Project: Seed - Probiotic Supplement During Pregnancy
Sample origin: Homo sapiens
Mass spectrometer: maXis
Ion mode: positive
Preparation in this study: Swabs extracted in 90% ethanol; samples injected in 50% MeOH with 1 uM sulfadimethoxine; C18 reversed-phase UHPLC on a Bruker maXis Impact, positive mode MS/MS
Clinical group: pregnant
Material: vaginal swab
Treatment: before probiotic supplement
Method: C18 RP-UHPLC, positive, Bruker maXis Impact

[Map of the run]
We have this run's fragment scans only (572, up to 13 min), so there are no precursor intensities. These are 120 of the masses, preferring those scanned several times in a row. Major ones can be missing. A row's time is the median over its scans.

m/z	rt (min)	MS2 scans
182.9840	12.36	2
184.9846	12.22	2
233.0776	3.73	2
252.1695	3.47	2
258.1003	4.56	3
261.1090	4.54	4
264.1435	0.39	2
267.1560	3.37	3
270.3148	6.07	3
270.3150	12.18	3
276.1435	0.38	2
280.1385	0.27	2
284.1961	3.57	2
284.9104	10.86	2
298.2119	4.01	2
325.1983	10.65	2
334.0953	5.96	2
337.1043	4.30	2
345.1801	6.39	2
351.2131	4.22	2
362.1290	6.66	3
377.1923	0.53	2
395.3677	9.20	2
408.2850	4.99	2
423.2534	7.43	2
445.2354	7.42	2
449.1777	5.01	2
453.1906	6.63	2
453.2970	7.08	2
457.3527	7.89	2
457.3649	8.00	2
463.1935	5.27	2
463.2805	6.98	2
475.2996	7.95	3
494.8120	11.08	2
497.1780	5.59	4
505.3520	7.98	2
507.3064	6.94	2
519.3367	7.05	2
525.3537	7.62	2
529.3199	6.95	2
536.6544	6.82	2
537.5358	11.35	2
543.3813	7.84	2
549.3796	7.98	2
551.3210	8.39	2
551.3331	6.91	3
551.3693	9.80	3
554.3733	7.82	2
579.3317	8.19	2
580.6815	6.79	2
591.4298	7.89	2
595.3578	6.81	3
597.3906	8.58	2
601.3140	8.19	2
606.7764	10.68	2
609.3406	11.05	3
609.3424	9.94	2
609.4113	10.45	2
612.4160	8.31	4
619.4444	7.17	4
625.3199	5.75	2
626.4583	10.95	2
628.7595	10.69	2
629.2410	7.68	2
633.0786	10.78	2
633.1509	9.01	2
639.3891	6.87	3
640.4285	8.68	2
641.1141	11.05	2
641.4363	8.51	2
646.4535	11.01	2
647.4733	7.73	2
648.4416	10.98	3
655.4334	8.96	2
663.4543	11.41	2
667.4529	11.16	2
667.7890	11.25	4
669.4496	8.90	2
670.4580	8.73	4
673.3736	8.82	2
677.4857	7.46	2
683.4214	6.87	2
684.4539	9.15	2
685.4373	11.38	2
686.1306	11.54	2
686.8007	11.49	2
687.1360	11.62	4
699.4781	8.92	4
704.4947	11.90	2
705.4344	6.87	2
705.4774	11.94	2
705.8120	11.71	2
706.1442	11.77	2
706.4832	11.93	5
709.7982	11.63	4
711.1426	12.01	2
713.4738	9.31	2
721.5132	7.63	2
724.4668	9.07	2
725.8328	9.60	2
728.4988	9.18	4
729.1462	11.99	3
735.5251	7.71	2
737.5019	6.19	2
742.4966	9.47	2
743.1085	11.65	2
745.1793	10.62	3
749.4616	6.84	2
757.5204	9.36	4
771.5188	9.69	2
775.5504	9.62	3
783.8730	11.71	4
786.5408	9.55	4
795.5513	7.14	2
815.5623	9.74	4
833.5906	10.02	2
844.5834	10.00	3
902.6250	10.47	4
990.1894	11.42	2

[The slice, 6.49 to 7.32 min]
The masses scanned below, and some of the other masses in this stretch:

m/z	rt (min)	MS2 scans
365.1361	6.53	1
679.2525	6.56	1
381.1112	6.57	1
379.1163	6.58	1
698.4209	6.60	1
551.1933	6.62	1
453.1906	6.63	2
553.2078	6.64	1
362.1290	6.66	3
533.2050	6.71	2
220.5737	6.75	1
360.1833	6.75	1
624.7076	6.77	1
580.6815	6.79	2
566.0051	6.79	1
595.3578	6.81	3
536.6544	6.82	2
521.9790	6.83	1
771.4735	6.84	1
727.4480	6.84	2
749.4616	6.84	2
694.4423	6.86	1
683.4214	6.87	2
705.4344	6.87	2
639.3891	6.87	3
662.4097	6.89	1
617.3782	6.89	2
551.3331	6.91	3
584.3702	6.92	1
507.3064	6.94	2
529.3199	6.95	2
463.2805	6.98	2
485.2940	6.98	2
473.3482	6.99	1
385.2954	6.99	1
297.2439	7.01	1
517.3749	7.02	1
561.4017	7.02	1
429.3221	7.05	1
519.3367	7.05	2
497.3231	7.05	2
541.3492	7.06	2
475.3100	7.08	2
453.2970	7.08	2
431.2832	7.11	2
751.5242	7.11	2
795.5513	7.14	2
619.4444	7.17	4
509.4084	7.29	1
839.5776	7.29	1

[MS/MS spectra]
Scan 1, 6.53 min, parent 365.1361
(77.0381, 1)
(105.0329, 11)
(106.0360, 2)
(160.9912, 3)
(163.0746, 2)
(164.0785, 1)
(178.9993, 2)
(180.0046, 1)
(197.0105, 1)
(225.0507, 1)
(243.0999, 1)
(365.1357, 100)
Tentatively Di(propylene glycol) dibenzoate, CC(COCC(C)OC(=O)c1ccccc1)OC(=O)c1ccccc1 (C20H22O5, [M+Na]+). Estimated probability 0.54. Likely class: Benzene and substituted derivatives.
Assigned peaks: m/z 365.1357 C20H22NaO5+ (precursor) | m/z 225.0507 C12H10NaO3+ (C8H12O2 lost)
Ranked candidates for C20H22O5 [M+Na]+: Di(propylene glycol) dibenzoate, CC(COCC(C)OC(=O)c1ccccc1)OC(=O)c1ccccc1 (54%) | 2-(2-benzoyloxypropoxy)propyl benzoate, CC(COC(=O)c1ccccc1)OCC(C)OC(=O)c1ccccc1 (16%) | 2-(1-benzoyloxypropan-2-yloxy)propyl benzoate, CC(COC(=O)c1ccccc1)OC(C)COC(=O)c1ccccc1 (7%) | none of these (23%)

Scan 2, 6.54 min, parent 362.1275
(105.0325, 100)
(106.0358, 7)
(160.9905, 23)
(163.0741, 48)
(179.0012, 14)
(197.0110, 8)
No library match. Ranked ion formulas (unconfirmed): C17H21N3O4P+, score 0.09.

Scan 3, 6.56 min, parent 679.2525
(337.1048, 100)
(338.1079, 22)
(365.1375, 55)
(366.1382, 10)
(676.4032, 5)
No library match. Ranked ion formulas (unconfirmed): C40H39O10+, score 0.11.

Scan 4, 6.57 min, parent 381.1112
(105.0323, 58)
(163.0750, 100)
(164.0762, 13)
Appears at about the same time as scan 1, and together they fit one molecule, C20H22O5, as [M+Na]+ there and [M+K]+ here. Tentatively Di(propylene glycol) dibenzoate, CC(COCC(C)OC(=O)c1ccccc1)OC(=O)c1ccccc1 or a related isomer (C20H22O5, [M+K]+). Another ion of the same compound would help confirm this. Estimated probability 0.63.
Assigned peaks: m/z 163.0750 C10H11O2+ | m/z 105.0323 C7H5O+

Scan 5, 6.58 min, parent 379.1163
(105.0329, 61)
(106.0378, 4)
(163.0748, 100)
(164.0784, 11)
C20H20NaO6+; most likely C20H20O6 as [M+Na]+. No structure assigned. Estimated probability 0.75. Likely class: Benzene and substituted derivatives. A better scan would help confirm this.

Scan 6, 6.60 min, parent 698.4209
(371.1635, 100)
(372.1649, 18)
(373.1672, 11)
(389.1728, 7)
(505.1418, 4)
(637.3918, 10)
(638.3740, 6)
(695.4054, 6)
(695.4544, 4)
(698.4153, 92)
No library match. Ranked ion formulas (unconfirmed): C33H65NO12P+, score 0.11.

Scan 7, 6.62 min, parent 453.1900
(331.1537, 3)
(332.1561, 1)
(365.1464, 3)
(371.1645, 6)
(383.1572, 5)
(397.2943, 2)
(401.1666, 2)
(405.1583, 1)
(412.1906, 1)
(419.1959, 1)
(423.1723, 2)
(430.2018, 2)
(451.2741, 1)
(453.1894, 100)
Ion formula probably C24H30NaO7+. A better scan would help confirm this.

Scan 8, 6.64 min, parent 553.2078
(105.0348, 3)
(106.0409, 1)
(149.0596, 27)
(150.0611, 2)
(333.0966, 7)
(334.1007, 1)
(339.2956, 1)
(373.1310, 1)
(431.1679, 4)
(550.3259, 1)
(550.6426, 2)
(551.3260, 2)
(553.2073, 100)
C28H34NaO10+; most likely C28H34O10 as [M+Na]+. No structure assigned. Estimated probability 0.73.
Assigned peaks: m/z 553.2073 C28H34NaO10+ (precursor) | m/z 373.1310 C20H21O7+ (C8H13NaO3 lost) | m/z 149.0596 C9H9O2+ | m/z 105.0348 C7H5O+

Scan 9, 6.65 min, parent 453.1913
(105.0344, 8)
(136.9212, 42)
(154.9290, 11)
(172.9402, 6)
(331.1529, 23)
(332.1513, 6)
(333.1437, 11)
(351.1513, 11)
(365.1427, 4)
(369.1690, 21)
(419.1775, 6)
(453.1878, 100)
C24H30NaO7+; most likely C24H30O7 as [M+Na]+. No structure assigned.

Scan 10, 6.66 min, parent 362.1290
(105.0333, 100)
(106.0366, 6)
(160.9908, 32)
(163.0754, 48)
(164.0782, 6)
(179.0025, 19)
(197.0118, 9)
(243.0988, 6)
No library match. No formula scored well.

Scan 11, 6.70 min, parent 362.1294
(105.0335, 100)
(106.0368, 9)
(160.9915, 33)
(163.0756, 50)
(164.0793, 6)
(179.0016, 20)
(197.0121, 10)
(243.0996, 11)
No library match. No formula scored well.

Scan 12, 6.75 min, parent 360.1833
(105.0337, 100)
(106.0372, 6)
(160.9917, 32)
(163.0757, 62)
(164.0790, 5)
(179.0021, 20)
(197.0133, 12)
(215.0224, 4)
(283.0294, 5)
Ion formula probably C20H26NO5+. Another ion of the same compound would help confirm this. Estimated probability 0.59.
Assigned peaks: m/z 163.0757 C10H11O2+ (C10H15NO3 lost) | m/z 105.0337 C7H5O+

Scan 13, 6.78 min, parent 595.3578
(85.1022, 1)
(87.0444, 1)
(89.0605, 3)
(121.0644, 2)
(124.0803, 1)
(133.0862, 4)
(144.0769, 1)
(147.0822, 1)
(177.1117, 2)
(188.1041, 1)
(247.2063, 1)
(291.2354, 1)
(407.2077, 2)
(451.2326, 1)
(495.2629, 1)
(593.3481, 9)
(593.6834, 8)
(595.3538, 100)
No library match. No formula scored well. By mass alone: 89.0605 C4H9O2+, 87.0444 C4H7O2+, 85.1022 C6H13+. Commonly read as 89.0605 (polyethylene glycol unit), though other structures fit.

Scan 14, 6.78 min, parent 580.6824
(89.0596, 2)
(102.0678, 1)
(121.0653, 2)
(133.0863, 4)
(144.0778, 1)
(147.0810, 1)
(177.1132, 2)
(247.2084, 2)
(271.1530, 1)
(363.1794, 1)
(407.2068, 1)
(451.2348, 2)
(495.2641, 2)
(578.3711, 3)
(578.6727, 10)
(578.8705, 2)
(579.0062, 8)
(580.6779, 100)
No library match. No formula scored well. By mass alone: 89.0596 C4H9O2+. Commonly read as 89.0596 (polyethylene glycol unit), though other structures fit.

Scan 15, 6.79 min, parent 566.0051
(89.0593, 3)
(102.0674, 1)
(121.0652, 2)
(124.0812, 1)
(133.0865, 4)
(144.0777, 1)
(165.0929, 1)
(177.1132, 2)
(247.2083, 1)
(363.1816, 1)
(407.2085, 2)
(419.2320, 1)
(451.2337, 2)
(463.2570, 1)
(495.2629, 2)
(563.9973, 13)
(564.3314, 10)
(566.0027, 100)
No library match. No formula scored well. By mass alone: 89.0593 C4H9O2+. Commonly read as 89.0593 (polyethylene glycol unit), though other structures fit.

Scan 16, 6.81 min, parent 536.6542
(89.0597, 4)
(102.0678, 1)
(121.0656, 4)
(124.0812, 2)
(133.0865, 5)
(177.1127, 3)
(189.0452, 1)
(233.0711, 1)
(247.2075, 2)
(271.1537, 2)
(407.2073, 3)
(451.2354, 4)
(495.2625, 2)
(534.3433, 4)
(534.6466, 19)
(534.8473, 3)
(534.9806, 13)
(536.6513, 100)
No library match. No formula scored well. By mass alone: 89.0597 C4H9O2+. Commonly read as 89.0597 (polyethylene glycol unit), though other structures fit.

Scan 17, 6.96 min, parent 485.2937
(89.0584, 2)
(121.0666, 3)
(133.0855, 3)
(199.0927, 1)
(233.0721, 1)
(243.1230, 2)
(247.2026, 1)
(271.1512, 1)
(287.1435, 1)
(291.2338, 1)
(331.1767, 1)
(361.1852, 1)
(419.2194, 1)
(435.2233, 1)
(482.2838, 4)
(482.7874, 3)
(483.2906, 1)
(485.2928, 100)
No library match. No formula scored well. By mass alone: 89.0584 C4H9O2+. Commonly read as 89.0584 (polyethylene glycol unit), though other structures fit.

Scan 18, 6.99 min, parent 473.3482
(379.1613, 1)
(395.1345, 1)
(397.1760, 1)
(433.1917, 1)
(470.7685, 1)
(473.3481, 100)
Ion formula probably C24H50NaO7+. A better scan would help confirm this.

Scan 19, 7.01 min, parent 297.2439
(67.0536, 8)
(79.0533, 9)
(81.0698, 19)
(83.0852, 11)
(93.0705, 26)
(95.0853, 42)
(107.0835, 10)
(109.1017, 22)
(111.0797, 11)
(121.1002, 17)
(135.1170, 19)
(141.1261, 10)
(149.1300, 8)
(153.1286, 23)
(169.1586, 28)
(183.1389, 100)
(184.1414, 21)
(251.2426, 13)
Composition C18H33O3+; not identified further. A better scan would help confirm this. Estimated probability 0.96.
Assigned peaks: m/z 183.1389 C11H19O2+ (C7H14O lost) | m/z 169.1586 C11H21O+ (C7H12O2 lost) | m/z 153.1286 C10H17O+ (C8H16O2 lost) | m/z 141.1261 C9H17O+ (C9H16O2 lost) | m/z 135.1170 C10H15+ (C8H18O3 lost) | m/z 121.1002 C9H13+ (C9H20O3 lost) | m/z 111.0797 C7H11O+ (C11H22O2 lost) | m/z 109.1017 C8H13+ (C10H20O3 lost) | m/z 95.0853 C7H11+ | m/z 93.0705 C7H9+ | m/z 83.0852 C6H11+ | m/z 81.0698 C6H9+ | m/z 79.0533 C6H7+ | m/z 67.0536 C5H7+

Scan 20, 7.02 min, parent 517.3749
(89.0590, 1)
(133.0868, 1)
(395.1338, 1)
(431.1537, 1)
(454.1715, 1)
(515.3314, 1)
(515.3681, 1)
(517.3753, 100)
Ion formula probably C26H54NaO8+. A better scan would help confirm this.

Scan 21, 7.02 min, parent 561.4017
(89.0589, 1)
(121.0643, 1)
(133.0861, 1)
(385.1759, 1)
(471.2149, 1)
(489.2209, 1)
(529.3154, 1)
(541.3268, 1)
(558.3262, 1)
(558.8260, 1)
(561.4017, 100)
Ion formula probably C28H58NaO9+. A better scan would help confirm this.

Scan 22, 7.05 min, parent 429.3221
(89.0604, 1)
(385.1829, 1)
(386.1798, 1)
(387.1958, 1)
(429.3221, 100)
Composition C24H45O6+; not identified further. A better scan would help confirm this.

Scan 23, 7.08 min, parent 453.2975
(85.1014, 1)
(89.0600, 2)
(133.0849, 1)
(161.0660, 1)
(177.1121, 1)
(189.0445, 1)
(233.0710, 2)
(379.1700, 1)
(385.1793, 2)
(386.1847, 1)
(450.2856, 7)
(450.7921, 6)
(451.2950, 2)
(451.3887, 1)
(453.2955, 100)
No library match. No formula scored well. By mass alone: 89.0600 C4H9O2+, 85.1014 C6H13+. Commonly read as 89.0600 (polyethylene glycol unit), though other structures fit.

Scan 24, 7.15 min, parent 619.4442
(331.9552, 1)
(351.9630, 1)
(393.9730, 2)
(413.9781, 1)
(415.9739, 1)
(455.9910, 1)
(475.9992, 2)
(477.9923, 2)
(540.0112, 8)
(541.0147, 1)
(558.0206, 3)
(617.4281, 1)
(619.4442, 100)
Ion formula probably C31H64NaO10+. Another ion of the same compound would help confirm this.

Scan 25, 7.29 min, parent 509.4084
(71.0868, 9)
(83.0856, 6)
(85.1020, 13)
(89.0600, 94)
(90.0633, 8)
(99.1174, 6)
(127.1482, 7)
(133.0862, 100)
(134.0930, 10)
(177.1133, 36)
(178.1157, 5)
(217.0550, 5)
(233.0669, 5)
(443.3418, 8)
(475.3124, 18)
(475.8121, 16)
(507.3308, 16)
Ion formula probably C27H57O8+. Estimated probability 0.52.
Assigned peaks: m/z 443.3418 C25H47O6+ | m/z 127.1482 C9H19+ | m/z 99.1174 C7H15+ | m/z 85.1020 C6H13+ | m/z 83.0856 C6H11+ | m/z 71.0868 C5H11+
Ranked candidates for C27H56O8 [M+H]+: CCCCCCCCCCCCCOCCOCCOCCOCCOCCOCCOCCO (20%) | CC(C)CCCCCCCCCCOCCOCCOCCOCCOCCOCCOCCO (4%) | none of these (76%)

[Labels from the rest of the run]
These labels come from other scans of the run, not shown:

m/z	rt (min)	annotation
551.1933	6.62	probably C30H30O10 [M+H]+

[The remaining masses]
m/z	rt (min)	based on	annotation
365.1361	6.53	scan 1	tentatively Di(propylene glycol) dibenzoate, C20H22O5 [M+Na]+, usually a lab contaminant
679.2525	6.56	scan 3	unknown
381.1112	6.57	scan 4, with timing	probably [M+K]+ of the molecule that gives 365.1361 (tentatively Di(propylene glycol) dibenzoate), usually a lab contaminant
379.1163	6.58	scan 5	probably C20H20O6 [M+Na]+
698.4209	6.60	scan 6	unknown
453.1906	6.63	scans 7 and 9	probably C24H30O7 [M+Na]+
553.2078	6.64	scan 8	probably C28H34O10 [M+Na]+
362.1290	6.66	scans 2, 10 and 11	unknown
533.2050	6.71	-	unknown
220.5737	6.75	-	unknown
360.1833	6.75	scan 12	tentatively C20H26NO5+
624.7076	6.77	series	likely a PEG-type polymer or detergent, one of a series with steps of C2H4O
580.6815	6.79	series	likely a PEG-type polymer or detergent, one of a series with steps of C2H4O
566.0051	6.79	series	likely a PEG-type polymer or detergent, one of a series with steps of C2H4O
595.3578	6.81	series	likely a PEG-type polymer or detergent, one of a series with steps of C2H4O
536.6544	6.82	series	likely a PEG-type polymer or detergent, one of a series with steps of C2H4O
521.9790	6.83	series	likely a PEG-type polymer or detergent, one of a series with steps of C2H4O
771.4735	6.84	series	likely a PEG-type polymer or detergent, one of a series with steps of C2H4O
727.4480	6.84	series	likely a PEG-type polymer or detergent, one of a series with steps of C2H4O
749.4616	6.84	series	likely a PEG-type polymer or detergent, one of a series with steps of C2H4O
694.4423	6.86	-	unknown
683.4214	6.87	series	likely a PEG-type polymer or detergent, one of a series with steps of C2H4O
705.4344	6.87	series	likely a PEG-type polymer or detergent, one of a series with steps of C2H4O
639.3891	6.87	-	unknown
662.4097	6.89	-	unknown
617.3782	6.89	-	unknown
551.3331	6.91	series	likely a PEG-type polymer or detergent, one of a series with steps of C2H4O
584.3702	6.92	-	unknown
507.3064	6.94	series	likely a PEG-type polymer or detergent, one of a series with steps of C2H4O
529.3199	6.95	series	likely a PEG-type polymer or detergent, one of a series with steps of C2H4O
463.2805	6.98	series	likely a PEG-type polymer or detergent, one of a series with steps of C2H4O
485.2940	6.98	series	likely a PEG-type polymer or detergent, one of a series with steps of C2H4O
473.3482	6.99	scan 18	tentatively C24H50NaO7+, in a PEG-type series, so probably a contaminant
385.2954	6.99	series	likely a PEG-type polymer or detergent, one of a series with steps of C2H4O
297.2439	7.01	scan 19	probably C18H33O3+
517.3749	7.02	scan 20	tentatively C26H54NaO8+, in a PEG-type series, so probably a contaminant
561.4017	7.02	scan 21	tentatively C28H58NaO9+, in a PEG-type series, so probably a contaminant
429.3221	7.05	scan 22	probably C24H45O6+, in a PEG-type series, so probably a contaminant
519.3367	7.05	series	likely a PEG-type polymer or detergent, one of a series with steps of C2H4O
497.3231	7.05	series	likely a PEG-type polymer or detergent, one of a series with steps of C2H4O
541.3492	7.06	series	likely a PEG-type polymer or detergent, one of a series with steps of C2H4O
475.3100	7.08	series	likely a PEG-type polymer or detergent, one of a series with steps of C2H4O
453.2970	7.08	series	likely a PEG-type polymer or detergent, one of a series with steps of C2H4O
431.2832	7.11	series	likely a PEG-type polymer or detergent, one of a series with steps of C2H4O
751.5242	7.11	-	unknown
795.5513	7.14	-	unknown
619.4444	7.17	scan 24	tentatively C31H64NaO10+
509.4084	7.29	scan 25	tentatively C27H57O8+
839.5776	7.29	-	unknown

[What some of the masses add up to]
- At 6.53 min, 2 masses probably come from one molecule, tentatively Di(propylene glycol) dibenzoate (C20H22O5), usually a lab contaminant: 365.1361 [M+Na]+ and 381.1112 [M+K]+.